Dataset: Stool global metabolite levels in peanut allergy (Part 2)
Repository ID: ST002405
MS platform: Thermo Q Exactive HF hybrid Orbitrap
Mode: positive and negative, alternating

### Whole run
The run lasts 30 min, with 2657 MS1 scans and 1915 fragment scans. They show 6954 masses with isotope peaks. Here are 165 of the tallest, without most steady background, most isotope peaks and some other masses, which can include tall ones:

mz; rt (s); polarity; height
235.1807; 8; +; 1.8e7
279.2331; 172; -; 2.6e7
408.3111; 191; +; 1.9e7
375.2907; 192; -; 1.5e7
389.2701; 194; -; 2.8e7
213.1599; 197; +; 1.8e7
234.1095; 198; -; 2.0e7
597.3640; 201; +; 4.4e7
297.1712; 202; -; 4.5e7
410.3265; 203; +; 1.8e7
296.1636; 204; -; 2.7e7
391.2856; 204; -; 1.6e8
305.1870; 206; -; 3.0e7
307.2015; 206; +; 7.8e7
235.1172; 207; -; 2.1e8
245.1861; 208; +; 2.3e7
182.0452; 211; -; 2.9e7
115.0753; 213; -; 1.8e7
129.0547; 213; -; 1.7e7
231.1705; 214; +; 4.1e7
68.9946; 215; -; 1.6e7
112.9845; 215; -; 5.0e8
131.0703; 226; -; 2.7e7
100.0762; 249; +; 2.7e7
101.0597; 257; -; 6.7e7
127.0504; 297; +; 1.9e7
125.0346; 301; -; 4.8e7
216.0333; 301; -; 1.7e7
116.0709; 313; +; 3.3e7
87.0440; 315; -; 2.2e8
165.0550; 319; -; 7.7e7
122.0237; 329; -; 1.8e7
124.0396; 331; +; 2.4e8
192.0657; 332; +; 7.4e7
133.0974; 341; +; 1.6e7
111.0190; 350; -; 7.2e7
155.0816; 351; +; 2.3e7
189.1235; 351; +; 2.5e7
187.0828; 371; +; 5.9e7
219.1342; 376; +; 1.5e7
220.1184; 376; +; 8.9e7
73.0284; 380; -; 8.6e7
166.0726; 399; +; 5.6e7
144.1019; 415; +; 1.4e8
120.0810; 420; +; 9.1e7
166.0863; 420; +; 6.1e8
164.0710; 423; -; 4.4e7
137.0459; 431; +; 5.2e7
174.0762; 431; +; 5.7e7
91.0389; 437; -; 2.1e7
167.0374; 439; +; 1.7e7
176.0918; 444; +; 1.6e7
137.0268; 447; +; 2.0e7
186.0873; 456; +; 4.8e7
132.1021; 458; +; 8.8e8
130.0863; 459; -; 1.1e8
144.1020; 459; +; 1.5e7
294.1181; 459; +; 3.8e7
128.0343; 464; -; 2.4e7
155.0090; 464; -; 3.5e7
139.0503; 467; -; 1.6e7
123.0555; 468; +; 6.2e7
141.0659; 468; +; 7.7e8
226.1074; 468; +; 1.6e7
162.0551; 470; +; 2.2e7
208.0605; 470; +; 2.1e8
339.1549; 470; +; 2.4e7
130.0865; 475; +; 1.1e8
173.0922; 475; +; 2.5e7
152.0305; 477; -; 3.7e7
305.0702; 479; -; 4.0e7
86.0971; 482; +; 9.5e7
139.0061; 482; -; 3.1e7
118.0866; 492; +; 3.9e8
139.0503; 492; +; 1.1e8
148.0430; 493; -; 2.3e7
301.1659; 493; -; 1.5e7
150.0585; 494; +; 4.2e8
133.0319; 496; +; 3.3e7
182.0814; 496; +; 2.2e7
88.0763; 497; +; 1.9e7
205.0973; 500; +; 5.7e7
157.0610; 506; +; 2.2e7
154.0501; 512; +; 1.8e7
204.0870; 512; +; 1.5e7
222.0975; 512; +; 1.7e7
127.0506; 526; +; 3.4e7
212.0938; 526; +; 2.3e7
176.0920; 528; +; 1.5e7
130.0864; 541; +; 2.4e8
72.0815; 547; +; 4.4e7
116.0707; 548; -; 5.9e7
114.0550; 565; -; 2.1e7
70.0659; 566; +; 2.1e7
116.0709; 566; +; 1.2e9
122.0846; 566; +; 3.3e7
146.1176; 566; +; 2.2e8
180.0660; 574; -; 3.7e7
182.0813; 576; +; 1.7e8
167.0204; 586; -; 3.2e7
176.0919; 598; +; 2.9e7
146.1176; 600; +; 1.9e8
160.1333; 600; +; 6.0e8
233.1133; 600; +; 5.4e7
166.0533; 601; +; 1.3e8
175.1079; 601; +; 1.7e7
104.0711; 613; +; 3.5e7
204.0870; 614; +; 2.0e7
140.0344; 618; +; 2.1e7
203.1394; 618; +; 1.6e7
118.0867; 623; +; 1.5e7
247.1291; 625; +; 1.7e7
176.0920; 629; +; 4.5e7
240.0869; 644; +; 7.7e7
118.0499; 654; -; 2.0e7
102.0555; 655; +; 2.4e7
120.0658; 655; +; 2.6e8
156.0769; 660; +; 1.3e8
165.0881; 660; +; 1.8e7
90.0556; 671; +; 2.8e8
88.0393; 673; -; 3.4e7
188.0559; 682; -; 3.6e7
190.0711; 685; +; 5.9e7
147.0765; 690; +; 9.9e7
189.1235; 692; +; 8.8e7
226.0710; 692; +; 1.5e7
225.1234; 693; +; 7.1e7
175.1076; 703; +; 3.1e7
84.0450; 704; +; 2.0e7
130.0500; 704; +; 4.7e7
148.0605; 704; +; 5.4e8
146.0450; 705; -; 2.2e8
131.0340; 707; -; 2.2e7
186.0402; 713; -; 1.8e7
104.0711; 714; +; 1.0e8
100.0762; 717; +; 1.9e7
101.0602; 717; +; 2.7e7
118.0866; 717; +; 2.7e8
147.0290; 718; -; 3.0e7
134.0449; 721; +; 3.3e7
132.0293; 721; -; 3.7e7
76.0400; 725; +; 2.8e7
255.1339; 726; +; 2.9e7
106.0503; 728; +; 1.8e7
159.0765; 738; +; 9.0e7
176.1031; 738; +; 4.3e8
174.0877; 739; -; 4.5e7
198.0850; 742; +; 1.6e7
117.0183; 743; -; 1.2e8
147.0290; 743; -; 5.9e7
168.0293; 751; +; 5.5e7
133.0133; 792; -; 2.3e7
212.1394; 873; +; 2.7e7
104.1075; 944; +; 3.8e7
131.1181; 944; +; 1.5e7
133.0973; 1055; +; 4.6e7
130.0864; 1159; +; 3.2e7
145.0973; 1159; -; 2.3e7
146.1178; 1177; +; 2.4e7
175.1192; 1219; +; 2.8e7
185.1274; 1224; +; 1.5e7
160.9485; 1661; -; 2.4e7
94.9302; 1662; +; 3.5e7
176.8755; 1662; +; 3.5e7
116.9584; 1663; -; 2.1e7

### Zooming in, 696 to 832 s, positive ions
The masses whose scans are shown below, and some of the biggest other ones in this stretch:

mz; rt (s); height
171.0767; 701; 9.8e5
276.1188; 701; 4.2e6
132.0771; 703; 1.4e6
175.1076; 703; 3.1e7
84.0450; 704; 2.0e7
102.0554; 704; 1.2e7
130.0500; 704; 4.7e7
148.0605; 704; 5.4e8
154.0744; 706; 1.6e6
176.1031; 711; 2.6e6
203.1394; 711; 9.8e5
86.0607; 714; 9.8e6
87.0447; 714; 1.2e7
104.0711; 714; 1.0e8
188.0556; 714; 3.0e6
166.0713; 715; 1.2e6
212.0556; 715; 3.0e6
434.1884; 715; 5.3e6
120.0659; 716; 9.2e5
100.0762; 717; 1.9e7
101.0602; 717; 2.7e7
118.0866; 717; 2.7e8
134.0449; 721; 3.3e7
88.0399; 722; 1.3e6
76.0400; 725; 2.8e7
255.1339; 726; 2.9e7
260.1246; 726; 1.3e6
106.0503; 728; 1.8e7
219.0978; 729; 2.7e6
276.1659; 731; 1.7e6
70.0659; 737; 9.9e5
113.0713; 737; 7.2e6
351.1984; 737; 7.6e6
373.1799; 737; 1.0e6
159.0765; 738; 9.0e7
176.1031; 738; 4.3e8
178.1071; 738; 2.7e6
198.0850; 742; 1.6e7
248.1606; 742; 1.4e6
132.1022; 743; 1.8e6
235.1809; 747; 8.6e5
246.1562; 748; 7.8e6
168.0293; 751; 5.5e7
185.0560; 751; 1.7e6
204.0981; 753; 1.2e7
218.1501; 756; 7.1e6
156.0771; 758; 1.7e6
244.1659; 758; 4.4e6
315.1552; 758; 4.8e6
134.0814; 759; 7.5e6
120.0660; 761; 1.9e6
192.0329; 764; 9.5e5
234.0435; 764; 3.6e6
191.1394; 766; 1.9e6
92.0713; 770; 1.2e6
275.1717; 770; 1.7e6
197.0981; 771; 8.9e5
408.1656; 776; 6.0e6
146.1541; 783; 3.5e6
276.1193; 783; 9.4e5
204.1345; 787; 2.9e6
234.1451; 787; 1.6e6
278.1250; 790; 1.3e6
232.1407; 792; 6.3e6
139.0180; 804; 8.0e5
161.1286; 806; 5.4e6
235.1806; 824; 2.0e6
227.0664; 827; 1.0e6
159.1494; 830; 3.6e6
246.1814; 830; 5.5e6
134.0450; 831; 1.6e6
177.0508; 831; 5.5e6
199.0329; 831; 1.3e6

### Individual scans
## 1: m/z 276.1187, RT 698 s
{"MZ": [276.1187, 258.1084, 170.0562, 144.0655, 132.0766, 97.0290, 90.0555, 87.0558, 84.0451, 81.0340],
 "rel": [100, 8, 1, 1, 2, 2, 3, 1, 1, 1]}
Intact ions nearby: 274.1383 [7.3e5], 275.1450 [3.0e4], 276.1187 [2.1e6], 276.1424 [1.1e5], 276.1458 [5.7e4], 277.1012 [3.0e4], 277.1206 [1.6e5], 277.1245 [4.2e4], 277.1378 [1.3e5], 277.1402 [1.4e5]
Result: Tentative composition C10H18N3O6+. Estimated probability 0.59.
Annotated peaks: m/z 276.1187 C10H18N3O6+ precursor; m/z 258.1084 C10H16N3O5+ (H2O lost); m/z 170.0562 C6H8N3O3+; m/z 144.0655 C6H10NO3+; m/z 132.0766 C4H10N3O2+; m/z 97.0290 C5H5O2+; m/z 90.0555 C3H8NO2+; m/z 87.0558 C3H7N2O+; m/z 84.0451 C4H6NO+; m/z 81.0340 C5H5O+

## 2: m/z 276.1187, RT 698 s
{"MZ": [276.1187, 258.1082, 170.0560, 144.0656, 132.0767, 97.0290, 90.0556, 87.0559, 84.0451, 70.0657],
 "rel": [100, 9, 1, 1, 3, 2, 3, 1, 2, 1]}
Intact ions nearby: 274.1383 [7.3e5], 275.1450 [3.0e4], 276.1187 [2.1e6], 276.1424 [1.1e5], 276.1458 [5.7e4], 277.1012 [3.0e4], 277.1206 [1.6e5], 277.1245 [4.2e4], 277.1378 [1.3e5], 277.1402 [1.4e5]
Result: Tentative composition C10H18N3O6+. Estimated probability 0.59.
Annotated peaks: m/z 276.1187 C10H18N3O6+ precursor; m/z 258.1082 C10H16N3O5+ (H2O lost); m/z 170.0560 C6H8N3O3+; m/z 144.0656 C6H10NO3+; m/z 132.0767 C4H10N3O2+; m/z 97.0290 C5H5O2+; m/z 90.0556 C3H8NO2+; m/z 87.0559 C3H7N2O+; m/z 84.0451 C4H6NO+; m/z 70.0657 C4H8N+

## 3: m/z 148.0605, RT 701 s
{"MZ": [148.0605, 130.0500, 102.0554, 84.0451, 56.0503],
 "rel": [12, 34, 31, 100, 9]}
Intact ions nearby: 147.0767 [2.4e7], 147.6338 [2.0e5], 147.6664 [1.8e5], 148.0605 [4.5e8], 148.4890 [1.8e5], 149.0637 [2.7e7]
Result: C5H9NO4, seen as [M+H]+. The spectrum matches glutamic acid, O=C(O)CCC(N)C(=O)O (MSI level 2). Compound class: Carboxylic acids and derivatives.
Annotated peaks: m/z 148.0605 C5H10NO4+ precursor; m/z 130.0500 C5H8NO3+ (H2O lost); m/z 102.0554 C4H8NO2+ (CH2O2 lost); m/z 84.0451 C4H6NO+ (CH2O2 + H2O lost); m/z 56.0503 C3H6N+ (C2H4O4 lost)

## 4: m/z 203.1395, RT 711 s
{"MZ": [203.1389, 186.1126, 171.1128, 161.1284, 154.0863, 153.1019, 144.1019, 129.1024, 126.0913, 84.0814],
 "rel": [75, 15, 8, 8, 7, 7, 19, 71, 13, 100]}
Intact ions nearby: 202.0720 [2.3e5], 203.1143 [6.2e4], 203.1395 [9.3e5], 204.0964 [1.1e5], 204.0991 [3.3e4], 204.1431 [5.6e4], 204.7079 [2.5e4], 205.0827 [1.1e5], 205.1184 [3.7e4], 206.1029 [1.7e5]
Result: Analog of N-alpha-acetyllysine (CC(O)=NC(CCCCN)C(=O)O); mass difference +14.0157, +CH2. Ion C9H19N2O3+, neutral C9H18N2O3. Likely change: one more CH2 (methylated form or homolog). The scaffold is a hypothesis.
Annotated peaks: m/z 203.1389 C9H19N2O3+ precursor; m/z 186.1126 C9H16NO3+ (NH3 lost); m/z 171.1128 C8H15N2O2+ (CH4O lost); m/z 161.1284 C7H17N2O2+ (C2H2O lost); m/z 154.0863 C8H12NO2+; m/z 153.1019 C8H13N2O+; m/z 144.1019 C7H14NO2+ (C2H5NO lost); m/z 129.1024 C6H13N2O+ (C3H6O2 lost); m/z 126.0913 C7H12NO+ (C2H7NO2 lost); m/z 84.0814 C5H10N+

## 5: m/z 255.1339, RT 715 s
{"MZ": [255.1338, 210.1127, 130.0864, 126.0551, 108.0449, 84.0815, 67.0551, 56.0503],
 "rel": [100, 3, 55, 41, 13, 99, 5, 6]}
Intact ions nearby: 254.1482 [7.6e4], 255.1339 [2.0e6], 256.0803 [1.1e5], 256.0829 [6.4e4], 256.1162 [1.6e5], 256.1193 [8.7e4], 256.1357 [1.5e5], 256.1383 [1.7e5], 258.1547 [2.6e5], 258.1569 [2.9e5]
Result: C12H19N2O4+; most likely C12H18N2O4 as [M+H]+. No structure assigned. Estimated probability 0.73. Class: Carboxylic acids and derivatives.
Chance of each structure: NC(CCCC[n+]1cc(O)cc(CO)c1)C(=O)O as [M]+, p=0.12; Pyridosine, Cc1cc(=O)c(O)cn1CCCCC(N)C(=O)O as [M+H]+, p=0.10; Cc1c(O)c(=O)ccn1CCCCC(N)C(=O)O as [M+H]+, p=0.04; not listed, p=0.74
Annotated peaks: m/z 255.1338 C12H19N2O4+ precursor; m/z 130.0864 C6H12NO2+; m/z 126.0551 C6H8NO2+; m/z 108.0449 C6H6NO+; m/z 84.0815 C5H10N+; m/z 67.0551 C5H7+; m/z 56.0503 C3H6N+

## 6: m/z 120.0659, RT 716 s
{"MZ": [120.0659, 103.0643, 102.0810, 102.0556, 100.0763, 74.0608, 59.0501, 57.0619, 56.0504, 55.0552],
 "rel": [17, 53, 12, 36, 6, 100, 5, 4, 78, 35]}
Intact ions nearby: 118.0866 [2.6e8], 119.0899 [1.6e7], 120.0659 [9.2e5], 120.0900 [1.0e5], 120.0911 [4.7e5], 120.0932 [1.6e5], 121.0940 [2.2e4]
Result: C4H10NO3+; most likely C4H9NO3 as [M+H]+. No structure assigned. Estimated probability 0.95. Class: Carboxylic acids and derivatives.
Annotated peaks: m/z 120.0659 C4H10NO3+ precursor; m/z 102.0556 C4H8NO2+ (H2O lost); m/z 74.0608 C3H8NO+ (CH2O2 lost); m/z 59.0501 C3H7O+ (CH3NO2 lost); m/z 56.0504 C3H6N+ (CH2O2 + H2O lost)

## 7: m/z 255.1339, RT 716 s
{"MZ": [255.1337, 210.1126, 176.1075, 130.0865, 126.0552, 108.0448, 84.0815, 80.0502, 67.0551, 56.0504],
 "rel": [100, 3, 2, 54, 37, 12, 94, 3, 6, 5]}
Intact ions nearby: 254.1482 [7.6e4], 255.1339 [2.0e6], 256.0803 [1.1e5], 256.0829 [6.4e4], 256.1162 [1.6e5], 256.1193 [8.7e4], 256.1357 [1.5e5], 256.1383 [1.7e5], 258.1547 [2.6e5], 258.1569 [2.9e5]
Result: C12H19N2O4+; most likely C12H18N2O4 as [M+H]+. No structure assigned. Estimated probability 0.73. Class: Carboxylic acids and derivatives.
Chance of each structure: NC(CCCC[n+]1cc(O)cc(CO)c1)C(=O)O as [M]+, p=0.12; Pyridosine, Cc1cc(=O)c(O)cn1CCCCC(N)C(=O)O as [M+H]+, p=0.10; Cc1c(O)c(=O)ccn1CCCCC(N)C(=O)O as [M+H]+, p=0.04; not listed, p=0.74
Annotated peaks: m/z 255.1337 C12H19N2O4+ precursor; m/z 130.0865 C6H12NO2+; m/z 126.0552 C6H8NO2+; m/z 108.0448 C6H6NO+; m/z 84.0815 C5H10N+; m/z 67.0551 C5H7+; m/z 56.0504 C3H6N+

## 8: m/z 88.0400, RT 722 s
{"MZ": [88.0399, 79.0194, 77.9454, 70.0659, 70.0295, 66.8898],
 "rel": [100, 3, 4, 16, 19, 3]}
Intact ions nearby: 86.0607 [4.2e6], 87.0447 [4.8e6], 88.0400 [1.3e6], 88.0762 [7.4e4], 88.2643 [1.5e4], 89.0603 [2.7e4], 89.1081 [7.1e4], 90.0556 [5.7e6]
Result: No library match. No formula scored well. Neutral losses: H2O to 70.0295. Fragments with one fitting formula: 70.0295 C3H4NO+.

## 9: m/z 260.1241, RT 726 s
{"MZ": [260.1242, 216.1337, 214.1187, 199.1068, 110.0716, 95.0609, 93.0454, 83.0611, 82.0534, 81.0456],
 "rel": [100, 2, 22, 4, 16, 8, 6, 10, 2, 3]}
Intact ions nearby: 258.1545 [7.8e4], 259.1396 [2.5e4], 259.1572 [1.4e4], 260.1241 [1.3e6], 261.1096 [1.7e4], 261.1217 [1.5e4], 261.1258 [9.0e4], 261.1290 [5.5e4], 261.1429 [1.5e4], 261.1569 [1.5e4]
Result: C10H18N3O5+; most likely C10H17N3O5 as [M+H]+. No structure assigned. Estimated probability 0.88. Class: Carboxylic acids and derivatives.
Annotated peaks: m/z 260.1242 C10H18N3O5+ precursor; m/z 216.1337 C9H18N3O3+ (CO2 lost); m/z 214.1187 C9H16N3O3+ (CH2O2 lost); m/z 110.0716 C5H8N3+; m/z 95.0609 C5H7N2+; m/z 93.0454 C5H5N2+; m/z 83.0611 C4H7N2+; m/z 81.0456 C4H5N2+

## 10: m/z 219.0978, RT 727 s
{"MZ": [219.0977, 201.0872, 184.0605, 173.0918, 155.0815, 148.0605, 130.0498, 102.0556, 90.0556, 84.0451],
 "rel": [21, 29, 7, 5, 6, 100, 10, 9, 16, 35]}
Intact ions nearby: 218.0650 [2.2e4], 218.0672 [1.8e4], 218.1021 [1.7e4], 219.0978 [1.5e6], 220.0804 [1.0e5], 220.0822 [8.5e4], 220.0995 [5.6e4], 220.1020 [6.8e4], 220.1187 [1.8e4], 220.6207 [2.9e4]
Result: Likely Alanine glutamate, CC(N)C(=O)NC(CCC(=O)O)C(=O)O or a close isomer (C8H14N2O5, [M+H]+). Estimated probability 0.81. Class: Carboxylic acids and derivatives.
Annotated peaks: m/z 219.0977 C8H15N2O5+ precursor; m/z 201.0872 C8H13N2O4+ (H2O lost); m/z 184.0605 C8H10NO4+ (H2O + NH3 lost); m/z 173.0918 C7H13N2O3+ (CH2O2 lost); m/z 155.0815 C7H11N2O2+ (CH2O2 + H2O lost); m/z 148.0605 C5H10NO4+ (C3H5NO lost); m/z 130.0498 C5H8NO3+ (C3H7NO2 lost); m/z 102.0556 C4H8NO2+; m/z 90.0556 C3H8NO2+; m/z 84.0451 C4H6NO+

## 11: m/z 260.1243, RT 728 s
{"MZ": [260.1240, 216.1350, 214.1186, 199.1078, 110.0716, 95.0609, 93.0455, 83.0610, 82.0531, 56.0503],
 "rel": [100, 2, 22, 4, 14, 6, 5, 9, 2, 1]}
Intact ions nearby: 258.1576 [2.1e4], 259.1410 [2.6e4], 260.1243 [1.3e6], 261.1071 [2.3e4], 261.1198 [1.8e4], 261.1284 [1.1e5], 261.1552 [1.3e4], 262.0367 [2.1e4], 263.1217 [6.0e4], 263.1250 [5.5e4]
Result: C10H18N3O5+; most likely C10H17N3O5 as [M+H]+. No structure assigned. Estimated probability 0.88. Class: Carboxylic acids and derivatives.
Annotated peaks: m/z 260.1240 C10H18N3O5+ precursor; m/z 216.1350 C9H18N3O3+ (CO2 lost); m/z 214.1186 C9H16N3O3+ (CH2O2 lost); m/z 199.1078 C9H15N2O3+ (CH3NO2 lost); m/z 110.0716 C5H8N3+; m/z 95.0609 C5H7N2+; m/z 93.0455 C5H5N2+; m/z 83.0610 C4H7N2+

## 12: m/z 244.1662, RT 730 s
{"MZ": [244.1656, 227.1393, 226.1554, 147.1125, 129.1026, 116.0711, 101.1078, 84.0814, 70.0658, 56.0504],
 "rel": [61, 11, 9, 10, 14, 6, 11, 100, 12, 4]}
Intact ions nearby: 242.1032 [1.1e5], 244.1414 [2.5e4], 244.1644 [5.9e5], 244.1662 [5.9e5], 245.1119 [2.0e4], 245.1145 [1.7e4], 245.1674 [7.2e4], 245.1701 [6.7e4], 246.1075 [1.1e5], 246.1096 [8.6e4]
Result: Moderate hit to Lysylproline, NCCCCC(N)C(=O)N1CCCC1C(=O)O; C11H21N3O3 as [M+H]+. The formula is firmer than the structure. Class: Organic acids and derivatives / Carboxylic acids and derivatives.
Annotated peaks: m/z 244.1656 C11H22N3O3+ precursor; m/z 227.1393 C11H19N2O3+ (NH3 lost); m/z 226.1554 C11H20N3O2+ (H2O lost); m/z 147.1125 C6H15N2O2+ (C5H7NO lost); m/z 129.1026 C6H13N2O+; m/z 116.0711 C5H10NO2+; m/z 101.1078 C5H13N2+; m/z 84.0814 C5H10N+; m/z 70.0658 C4H8N+; m/z 56.0504 C3H6N+

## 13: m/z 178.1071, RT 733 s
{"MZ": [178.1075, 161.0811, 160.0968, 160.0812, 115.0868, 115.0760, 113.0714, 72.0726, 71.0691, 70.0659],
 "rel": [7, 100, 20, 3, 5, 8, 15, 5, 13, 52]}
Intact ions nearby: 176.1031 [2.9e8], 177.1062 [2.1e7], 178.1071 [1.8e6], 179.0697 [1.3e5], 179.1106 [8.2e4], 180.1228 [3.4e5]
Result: C7H16NO4+; most likely C7H15NO4 as [M+H]+. No structure assigned. Estimated probability 0.78.
Annotated peaks: m/z 178.1075 C7H16NO4+ precursor; m/z 161.0811 C7H13O4+ (NH3 lost); m/z 160.0968 C7H14NO3+ (H2O lost); m/z 115.0760 C6H11O2+ (CH5NO2 lost); m/z 70.0659 C4H8N+

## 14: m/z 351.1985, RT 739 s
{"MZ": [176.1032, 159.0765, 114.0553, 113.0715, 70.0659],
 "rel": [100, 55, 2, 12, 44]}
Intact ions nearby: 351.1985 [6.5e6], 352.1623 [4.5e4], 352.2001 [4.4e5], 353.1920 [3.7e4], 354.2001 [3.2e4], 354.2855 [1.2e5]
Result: The ion is C12H27N6O6+. Estimated probability 1.00. Class: Carboxylic acids and derivatives.
Annotated peaks: m/z 176.1032 C6H14N3O3+; m/z 159.0765 C6H11N2O3+; m/z 113.0715 C5H9N2O+; m/z 70.0659 C4H8N+

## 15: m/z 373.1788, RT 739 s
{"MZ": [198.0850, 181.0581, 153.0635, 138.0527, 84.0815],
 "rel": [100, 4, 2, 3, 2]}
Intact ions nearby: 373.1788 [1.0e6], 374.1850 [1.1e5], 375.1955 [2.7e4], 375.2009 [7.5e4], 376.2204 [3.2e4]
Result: The ion is C12H26N6NaO6+. Estimated probability 0.96. Class: Carboxylic acids and derivatives.
Annotated peaks: m/z 198.0850 C6H13N3NaO3+

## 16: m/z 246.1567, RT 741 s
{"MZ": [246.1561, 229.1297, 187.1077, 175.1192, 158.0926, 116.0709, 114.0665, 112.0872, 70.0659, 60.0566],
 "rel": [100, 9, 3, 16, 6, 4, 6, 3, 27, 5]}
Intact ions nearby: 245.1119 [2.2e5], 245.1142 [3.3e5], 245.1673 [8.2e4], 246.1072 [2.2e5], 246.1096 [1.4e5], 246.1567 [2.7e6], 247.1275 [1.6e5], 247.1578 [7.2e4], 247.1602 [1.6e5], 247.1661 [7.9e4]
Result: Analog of 2-(2-amino-5-carbamimidamidopentanamido)-3-methylpentanoic acid (CCC(C)C(NC(=O)C(N)CCCN=C(N)N)C(=O)O); mass difference -42.0470, -C3H6. So [M+H]+ of C9H19N5O3. Treat the relationship as a lead only.
Annotated peaks: m/z 246.1561 C9H20N5O3+ precursor; m/z 229.1297 C9H17N4O3+ (NH3 lost); m/z 187.1077 C8H15N2O3+ (CH5N3 lost); m/z 175.1192 C6H15N4O2+ (C3H5NO lost); m/z 158.0926 C6H12N3O2+ (C3H8N2O lost); m/z 116.0709 C5H10NO2+; m/z 114.0665 C4H8N3O+; m/z 112.0872 C5H10N3+; m/z 70.0659 C4H8N+

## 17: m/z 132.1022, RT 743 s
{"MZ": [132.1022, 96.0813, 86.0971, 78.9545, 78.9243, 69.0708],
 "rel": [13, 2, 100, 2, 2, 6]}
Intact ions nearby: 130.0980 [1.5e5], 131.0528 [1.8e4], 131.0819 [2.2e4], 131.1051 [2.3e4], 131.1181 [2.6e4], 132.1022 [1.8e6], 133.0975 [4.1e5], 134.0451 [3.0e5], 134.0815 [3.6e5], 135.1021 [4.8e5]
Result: C6H14NO2+; most likely C6H13NO2 as [M+H]+. No structure assigned. Estimated probability 0.95. Class: Carboxylic acids and derivatives.
Annotated peaks: m/z 132.1022 C6H14NO2+ precursor; m/z 86.0971 C5H12N+ (CH2O2 lost); m/z 69.0708 C5H9+ (CH5NO2 lost)

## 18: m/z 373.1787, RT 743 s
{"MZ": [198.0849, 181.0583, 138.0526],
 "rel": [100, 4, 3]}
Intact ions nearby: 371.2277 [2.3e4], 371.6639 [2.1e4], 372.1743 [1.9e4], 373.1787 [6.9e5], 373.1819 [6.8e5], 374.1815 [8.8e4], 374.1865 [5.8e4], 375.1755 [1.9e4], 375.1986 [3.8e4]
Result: The ion is C12H26N6NaO6+. Estimated probability 0.96. Class: Carboxylic acids and derivatives.
Annotated peaks: m/z 198.0849 C6H13N3NaO3+

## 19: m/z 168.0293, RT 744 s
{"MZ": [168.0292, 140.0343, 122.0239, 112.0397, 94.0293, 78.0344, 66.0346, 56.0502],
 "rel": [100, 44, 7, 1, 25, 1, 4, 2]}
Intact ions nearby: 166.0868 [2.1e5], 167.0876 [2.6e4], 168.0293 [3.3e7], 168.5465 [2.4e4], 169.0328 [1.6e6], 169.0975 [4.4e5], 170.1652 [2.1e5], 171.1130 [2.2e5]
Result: [M+H]+ of 2,6-Pyridinedicarboxylic acid (C7H5NO4); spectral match. O=C(O)c1cccc(C(=O)O)n1. (Pyridines and derivatives).
Annotated peaks: m/z 168.0292 C7H6NO4+ precursor; m/z 140.0343 C6H6NO3+ (CO lost); m/z 122.0239 C6H4NO2+ (CH2O2 lost); m/z 112.0397 C5H6NO2+ (C2O2 lost); m/z 94.0293 C5H4NO+ (C2H2O3 lost); m/z 78.0344 C5H4N+ (C2H2O4 lost); m/z 66.0346 C4H4N+

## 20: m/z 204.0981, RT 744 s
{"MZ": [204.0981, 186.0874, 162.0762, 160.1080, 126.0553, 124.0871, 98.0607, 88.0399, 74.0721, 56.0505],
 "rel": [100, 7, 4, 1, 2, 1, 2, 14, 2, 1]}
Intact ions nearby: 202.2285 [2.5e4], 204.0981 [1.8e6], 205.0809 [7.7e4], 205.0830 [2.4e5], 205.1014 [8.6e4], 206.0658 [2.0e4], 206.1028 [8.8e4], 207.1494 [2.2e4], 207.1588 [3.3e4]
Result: C7H14N3O4+; most likely C7H13N3O4 as [M+H]+. No structure assigned. Estimated probability 0.81. Class: Carboxylic acids and derivatives.
Chance of each structure for C7H13N3O4 [M+H]+: CN(C(=N)N)C(CCC(=O)O)C(=O)O (in silico), p=0.18; not listed, p=0.82
Annotated peaks: m/z 204.0981 C7H14N3O4+ precursor; m/z 186.0874 C7H12N3O3+ (H2O lost); m/z 162.0762 C6H12NO4+ (CH2N2 lost); m/z 160.1080 C6H14N3O2+ (CO2 lost); m/z 126.0553 C6H8NO2+ (CH6N2O2 lost); m/z 124.0871 C6H10N3+ (CH4O4 lost); m/z 98.0607 C5H8NO+; m/z 88.0399 C3H6NO2+; m/z 56.0505 C3H6N+

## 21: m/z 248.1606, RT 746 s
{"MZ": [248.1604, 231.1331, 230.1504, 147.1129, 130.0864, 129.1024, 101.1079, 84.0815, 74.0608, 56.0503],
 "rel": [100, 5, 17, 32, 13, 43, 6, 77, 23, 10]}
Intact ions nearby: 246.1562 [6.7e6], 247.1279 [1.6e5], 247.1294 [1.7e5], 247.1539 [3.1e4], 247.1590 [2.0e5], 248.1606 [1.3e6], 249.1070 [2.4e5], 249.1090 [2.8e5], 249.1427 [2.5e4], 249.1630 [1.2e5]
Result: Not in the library, but it fragments like Lysyl-serine (NCCCCC(N)C(=O)NC(CO)C(=O)O) offset by +14.0157 = +CH2. Formula C10H21N3O4, [M+H]+. The link is tentative.
Annotated peaks: m/z 248.1604 C10H22N3O4+ precursor; m/z 231.1331 C10H19N2O4+ (NH3 lost); m/z 230.1504 C10H20N3O3+ (H2O lost); m/z 147.1129 C6H15N2O2+; m/z 130.0864 C6H12NO2+; m/z 129.1024 C6H13N2O+; m/z 101.1079 C5H13N2+; m/z 84.0815 C5H10N+; m/z 56.0503 C3H6N+

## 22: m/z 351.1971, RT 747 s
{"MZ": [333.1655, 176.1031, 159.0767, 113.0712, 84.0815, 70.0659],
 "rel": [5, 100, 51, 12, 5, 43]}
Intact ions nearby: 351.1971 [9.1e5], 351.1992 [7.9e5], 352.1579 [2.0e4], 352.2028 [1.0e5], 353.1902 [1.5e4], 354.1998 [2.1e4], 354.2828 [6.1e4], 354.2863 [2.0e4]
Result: The ion is C12H27N6O6+. Estimated probability 1.00. Class: Carboxylic acids and derivatives.
Annotated peaks: m/z 176.1031 C6H14N3O3+; m/z 159.0767 C6H11N2O3+; m/z 113.0712 C5H9N2O+; m/z 84.0815 C5H10N+; m/z 70.0659 C4H8N+

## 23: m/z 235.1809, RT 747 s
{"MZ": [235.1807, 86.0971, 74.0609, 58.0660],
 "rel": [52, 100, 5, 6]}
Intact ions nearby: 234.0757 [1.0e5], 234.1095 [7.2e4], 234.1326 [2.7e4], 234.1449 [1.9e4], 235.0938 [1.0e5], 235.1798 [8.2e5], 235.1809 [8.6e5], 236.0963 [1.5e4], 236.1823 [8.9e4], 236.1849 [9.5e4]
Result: C14H23N2O+; most likely C14H22N2O as [M+H]+. No structure assigned. Estimated probability 0.98.
Annotated peaks: m/z 235.1807 C14H23N2O+ precursor; m/z 86.0971 C5H12N+; m/z 74.0609 C3H8NO+; m/z 58.0660 C3H8N+

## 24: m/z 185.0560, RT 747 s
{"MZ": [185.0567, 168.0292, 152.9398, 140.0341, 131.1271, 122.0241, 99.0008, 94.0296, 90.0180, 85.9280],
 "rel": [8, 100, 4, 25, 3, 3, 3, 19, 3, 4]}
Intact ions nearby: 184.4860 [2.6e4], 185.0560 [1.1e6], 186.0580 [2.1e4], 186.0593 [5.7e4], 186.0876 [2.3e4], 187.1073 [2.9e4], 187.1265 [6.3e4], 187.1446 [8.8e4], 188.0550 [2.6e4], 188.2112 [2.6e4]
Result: Comes out with scan 19, and together they fit one molecule, C7H5NO4, as [M+H]+ there and [M+NH4]+ here. [M+NH4]+ of C7H5NO4; a weak lead is 2,6-Pyridinedicarboxylic acid, O=C(O)c1cccc(C(=O)O)n1 or something close to it. Estimated probability 0.57. Class: Pyridines and derivatives. Another ion of the same compound would help confirm this.
Annotated peaks: m/z 185.0567 C7H9N2O4+ precursor; m/z 168.0292 C7H6NO4+ (NH3 lost); m/z 140.0341 C6H6NO3+ (CH3NO lost); m/z 94.0296 C5H4NO+ (C2H5NO3 lost)

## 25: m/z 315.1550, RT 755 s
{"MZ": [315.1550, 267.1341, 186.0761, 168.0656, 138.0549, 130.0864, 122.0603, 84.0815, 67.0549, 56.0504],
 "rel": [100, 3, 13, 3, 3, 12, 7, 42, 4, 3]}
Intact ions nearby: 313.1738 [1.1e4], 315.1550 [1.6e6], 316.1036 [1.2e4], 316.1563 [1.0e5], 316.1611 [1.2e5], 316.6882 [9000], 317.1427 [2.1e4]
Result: The ion is C14H23N2O6+. Estimated probability 0.98. Class: Carboxylic acids and derivatives.
Annotated peaks: m/z 315.1550 C14H23N2O6+ precursor; m/z 267.1341 C13H19N2O4+ (CH4O2 lost); m/z 186.0761 C8H12NO4+; m/z 168.0656 C8H10NO3+; m/z 138.0549 C7H8NO2+; m/z 130.0864 C6H12NO2+; m/z 122.0603 C7H8NO+; m/z 84.0815 C5H10N+; m/z 67.0549 C5H7+; m/z 56.0504 C3H6N+

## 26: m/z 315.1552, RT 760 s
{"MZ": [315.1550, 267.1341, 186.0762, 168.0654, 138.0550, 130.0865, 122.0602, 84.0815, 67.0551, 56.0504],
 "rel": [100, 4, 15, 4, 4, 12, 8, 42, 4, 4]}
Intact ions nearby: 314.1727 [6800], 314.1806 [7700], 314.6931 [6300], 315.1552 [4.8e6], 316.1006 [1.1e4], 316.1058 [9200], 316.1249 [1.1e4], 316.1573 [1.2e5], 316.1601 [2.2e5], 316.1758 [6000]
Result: The ion is C14H23N2O6+. Estimated probability 0.98. Class: Carboxylic acids and derivatives.
Annotated peaks: m/z 315.1550 C14H23N2O6+ precursor; m/z 267.1341 C13H19N2O4+ (CH4O2 lost); m/z 186.0762 C8H12NO4+; m/z 168.0654 C8H10NO3+; m/z 138.0550 C7H8NO2+; m/z 130.0865 C6H12NO2+; m/z 122.0602 C7H8NO+; m/z 84.0815 C5H10N+; m/z 67.0551 C5H7+; m/z 56.0504 C3H6N+

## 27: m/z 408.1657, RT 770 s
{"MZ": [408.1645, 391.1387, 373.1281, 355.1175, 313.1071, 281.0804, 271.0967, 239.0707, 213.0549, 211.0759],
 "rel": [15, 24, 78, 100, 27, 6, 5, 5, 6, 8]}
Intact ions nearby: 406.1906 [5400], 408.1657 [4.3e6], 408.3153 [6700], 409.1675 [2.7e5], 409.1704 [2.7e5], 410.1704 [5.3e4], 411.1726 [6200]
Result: C20H26NO8+; most likely C20H22O8 as [M+NH4]+. No structure assigned. Estimated probability 0.76.
Chance of each structure for C20H22O8 [M+NH4]+: COc1cc(CCC(=O)O)cc(-c2cc(CCC(=O)O)cc(OC)c2O)c1O, p=0.45; COc1ccc(-c2c(C(=O)O)cc(OC)c(OC)c2OC)c(CCC(=O)O)c1, p=0.05; not listed, p=0.50
Annotated peaks: m/z 408.1645 C20H26NO8+ precursor; m/z 391.1387 C20H23O8+ (NH3 lost); m/z 373.1281 C20H21O7+ (H2O + NH3 lost); m/z 355.1175 C20H19O6+ (2 H2O + NH3 lost); m/z 313.1071 C18H17O5+; m/z 281.0804 C17H13O4+; m/z 271.0967 C16H15O4+; m/z 213.0549 C13H9O3+; m/z 211.0759 C14H11O2+

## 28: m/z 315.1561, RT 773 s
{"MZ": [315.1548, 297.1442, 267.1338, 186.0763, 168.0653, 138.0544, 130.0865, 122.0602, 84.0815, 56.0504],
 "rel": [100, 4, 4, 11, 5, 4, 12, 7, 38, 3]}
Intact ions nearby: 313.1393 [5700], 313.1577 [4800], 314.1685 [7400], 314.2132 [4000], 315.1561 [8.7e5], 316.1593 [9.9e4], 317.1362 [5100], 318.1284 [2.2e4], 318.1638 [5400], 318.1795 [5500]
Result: The ion is C14H23N2O6+. Estimated probability 0.98. Class: Carboxylic acids and derivatives.
Annotated peaks: m/z 315.1548 C14H23N2O6+ precursor; m/z 297.1442 C14H21N2O5+ (H2O lost); m/z 267.1338 C13H19N2O4+ (CH4O2 lost); m/z 186.0763 C8H12NO4+; m/z 168.0653 C8H10NO3+; m/z 138.0544 C7H8NO2+; m/z 130.0865 C6H12NO2+; m/z 122.0602 C7H8NO+; m/z 84.0815 C5H10N+; m/z 56.0504 C3H6N+

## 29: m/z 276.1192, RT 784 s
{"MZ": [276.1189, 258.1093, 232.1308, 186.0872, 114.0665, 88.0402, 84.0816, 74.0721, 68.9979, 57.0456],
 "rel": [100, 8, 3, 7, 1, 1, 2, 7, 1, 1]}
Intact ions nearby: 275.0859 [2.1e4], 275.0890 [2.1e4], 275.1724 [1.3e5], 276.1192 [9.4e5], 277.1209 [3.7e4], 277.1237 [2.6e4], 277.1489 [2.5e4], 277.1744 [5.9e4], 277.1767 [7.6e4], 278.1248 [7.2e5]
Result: The ion is C10H18N3O6+. Estimated probability 0.94.
Annotated peaks: m/z 276.1189 C10H18N3O6+ precursor; m/z 258.1093 C10H16N3O5+ (H2O lost); m/z 232.1308 C9H18N3O4+ (CO2 lost); m/z 186.0872 C7H12N3O3+ (C3H6O3 lost); m/z 114.0665 C4H8N3O+; m/z 88.0402 C3H6NO2+; m/z 84.0816 C5H10N+; m/z 68.9979 C3HO2+; m/z 57.0456 C2H5N2+

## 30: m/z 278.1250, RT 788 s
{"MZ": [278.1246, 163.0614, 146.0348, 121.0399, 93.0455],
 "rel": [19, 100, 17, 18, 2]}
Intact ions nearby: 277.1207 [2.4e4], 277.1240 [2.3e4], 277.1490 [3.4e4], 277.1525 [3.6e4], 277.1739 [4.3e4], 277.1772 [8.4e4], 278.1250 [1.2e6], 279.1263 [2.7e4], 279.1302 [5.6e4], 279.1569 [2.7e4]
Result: Likely Queuine, Nc1nc2[nH]cc(CNC3C=CC(O)C3O)c2c(=O)[nH]1 (C12H15N5O3, [M+H]+). Estimated probability 0.83. Class: Pyrrolopyrimidines.
Chance of each structure for C12H15N5O3 [M+H]+: Queuine, Nc1nc2[nH]cc(CNC3C=CC(O)C3O)c2c(=O)[nH]1, p=0.83; not listed, p=0.17
Annotated peaks: m/z 278.1246 C12H16N5O3+ precursor; m/z 163.0614 C7H7N4O+; m/z 146.0348 C7H4N3O+; m/z 121.0399 C6H5N2O+

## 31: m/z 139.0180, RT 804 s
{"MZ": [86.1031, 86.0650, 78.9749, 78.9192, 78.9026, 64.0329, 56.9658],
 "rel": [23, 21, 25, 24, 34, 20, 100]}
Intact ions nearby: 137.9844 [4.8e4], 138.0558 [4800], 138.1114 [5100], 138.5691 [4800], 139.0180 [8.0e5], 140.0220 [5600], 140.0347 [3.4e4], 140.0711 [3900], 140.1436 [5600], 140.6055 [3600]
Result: Likely inorganic or metal-containing ion. Estimated probability 0.65.

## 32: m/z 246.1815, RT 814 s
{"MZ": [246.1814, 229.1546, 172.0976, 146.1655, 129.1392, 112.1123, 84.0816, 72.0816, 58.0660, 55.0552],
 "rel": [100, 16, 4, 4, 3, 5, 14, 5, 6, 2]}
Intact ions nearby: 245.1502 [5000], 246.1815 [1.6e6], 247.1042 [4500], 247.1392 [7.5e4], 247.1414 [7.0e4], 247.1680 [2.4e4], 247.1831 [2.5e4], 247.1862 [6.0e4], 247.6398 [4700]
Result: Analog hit: N8-Acetylspermidine | CC(=O)NCCCCNCCCN | [M+H]+ | delta +58.0055 | +C2H2O2. Formula C11H23N3O3, [M+H]+. The formula is firmer than the structure.
Annotated peaks: m/z 246.1814 C11H24N3O3+ precursor; m/z 229.1546 C11H21N2O3+ (NH3 lost); m/z 172.0976 C8H14NO3+ (C3H10N2 lost); m/z 129.1392 C7H17N2+; m/z 112.1123 C7H14N+; m/z 84.0816 C5H10N+; m/z 72.0816 C4H10N+; m/z 58.0660 C3H8N+; m/z 55.0552 C4H7+

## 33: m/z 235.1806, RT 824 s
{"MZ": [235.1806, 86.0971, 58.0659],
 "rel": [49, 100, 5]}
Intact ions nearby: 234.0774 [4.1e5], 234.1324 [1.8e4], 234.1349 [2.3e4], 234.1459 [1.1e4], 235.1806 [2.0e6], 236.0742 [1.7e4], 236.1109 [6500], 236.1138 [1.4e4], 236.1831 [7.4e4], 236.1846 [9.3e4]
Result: C14H23N2O+; most likely C14H22N2O as [M+H]+. No structure assigned. Estimated probability 0.99.
Annotated peaks: m/z 235.1806 C14H23N2O+ precursor; m/z 86.0971 C5H12N+; m/z 58.0659 C3H8N+

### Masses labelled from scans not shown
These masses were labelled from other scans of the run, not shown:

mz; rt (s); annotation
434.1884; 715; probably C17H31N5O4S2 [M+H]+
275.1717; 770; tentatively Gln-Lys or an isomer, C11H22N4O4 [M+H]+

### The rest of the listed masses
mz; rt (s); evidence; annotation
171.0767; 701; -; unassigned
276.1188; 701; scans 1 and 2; tentatively C10H18N3O6+
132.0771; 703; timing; probably an in-source fragment of the molecule that gives 276.1188 (tentatively C10H18N3O6+)
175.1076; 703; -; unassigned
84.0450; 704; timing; probably an in-source fragment of the molecule that gives 148.0605 (putatively glutamic acid)
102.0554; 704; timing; probably an in-source fragment of the molecule that gives 148.0605 (putatively glutamic acid)
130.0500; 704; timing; probably [M+H-H2O]+ of the molecule that gives 148.0605 (putatively glutamic acid)
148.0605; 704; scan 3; putatively glutamic acid, C5H9NO4 [M+H]+
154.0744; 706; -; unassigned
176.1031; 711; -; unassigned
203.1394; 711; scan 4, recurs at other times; C9H19N2O3+ (perhaps background, or a peak's tail)
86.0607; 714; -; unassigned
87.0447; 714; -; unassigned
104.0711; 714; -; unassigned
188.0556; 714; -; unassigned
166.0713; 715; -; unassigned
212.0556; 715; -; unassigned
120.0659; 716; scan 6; probably C4H9NO3 [M+H]+
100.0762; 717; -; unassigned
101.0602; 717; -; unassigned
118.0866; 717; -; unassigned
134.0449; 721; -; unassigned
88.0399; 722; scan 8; unassigned
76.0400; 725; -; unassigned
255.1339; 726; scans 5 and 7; probably C12H18N2O4 [M+H]+
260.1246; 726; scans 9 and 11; probably C10H17N3O5 [M+H]+
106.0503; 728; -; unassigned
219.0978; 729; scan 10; likely Alanine glutamate or an isomer, C8H14N2O5 [M+H]+
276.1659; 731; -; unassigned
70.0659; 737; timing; probably an in-source fragment of the molecule that gives 351.1984 (C12H27N6O6+)
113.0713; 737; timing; probably an in-source fragment of the molecule that gives 351.1984 (C12H27N6O6+)
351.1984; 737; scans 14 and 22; C12H27N6O6+
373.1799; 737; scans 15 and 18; C12H26N6NaO6+
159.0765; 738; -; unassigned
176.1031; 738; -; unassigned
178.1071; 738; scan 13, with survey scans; probably an isotope peak of 176.1031, and not the ion that its scan alone suggests
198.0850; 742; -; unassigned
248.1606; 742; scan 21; probably C10H21N3O4 [M+H]+
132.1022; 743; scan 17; probably C6H13NO2 [M+H]+
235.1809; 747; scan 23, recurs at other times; probably C14H22N2O [M+H]+ (perhaps background, or a peak's tail)
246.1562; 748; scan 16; probably C9H19N5O3 [M+H]+
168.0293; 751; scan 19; putatively 2,6-Pyridinedicarboxylic acid, C7H5NO4 [M+H]+
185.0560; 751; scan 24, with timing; probably [M+NH4]+ of the molecule that gives 168.0293 (putatively 2,6-Pyridinedicarboxylic acid)
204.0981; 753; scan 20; probably C7H13N3O4 [M+H]+
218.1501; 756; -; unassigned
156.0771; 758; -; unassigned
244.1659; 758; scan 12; tentatively Lysylproline or an isomer, C11H21N3O3 [M+H]+
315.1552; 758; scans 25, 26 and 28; C14H23N2O6+
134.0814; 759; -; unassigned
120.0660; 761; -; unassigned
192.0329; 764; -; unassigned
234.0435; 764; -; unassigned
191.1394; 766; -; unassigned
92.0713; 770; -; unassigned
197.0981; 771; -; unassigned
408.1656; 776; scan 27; probably C20H22O8 [M+NH4]+
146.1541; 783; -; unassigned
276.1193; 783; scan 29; C10H18N3O6+
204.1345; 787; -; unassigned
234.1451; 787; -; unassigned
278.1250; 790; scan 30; likely Queuine, C12H15N5O3 [M+H]+
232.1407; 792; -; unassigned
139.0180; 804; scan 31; probably an inorganic or metal-containing ion
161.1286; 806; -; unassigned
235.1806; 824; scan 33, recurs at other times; probably C14H22N2O [M+H]+ (perhaps background, or a peak's tail)
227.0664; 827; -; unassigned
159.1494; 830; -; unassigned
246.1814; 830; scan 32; probably C11H23N3O3 [M+H]+
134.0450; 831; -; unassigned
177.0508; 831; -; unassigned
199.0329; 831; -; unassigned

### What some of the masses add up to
- At 704 s, 4 masses probably come from one molecule, putatively glutamic acid (C5H9NO4): 148.0605 [M+H]+, 130.0500 [M+H-H2O]+, 84.0450 fragment and 102.0554 fragment.
- At 751 s, 2 masses probably come from one molecule, putatively 2,6-Pyridinedicarboxylic acid (C7H5NO4): 168.0293 [M+H]+ and 185.0560 [M+NH4]+.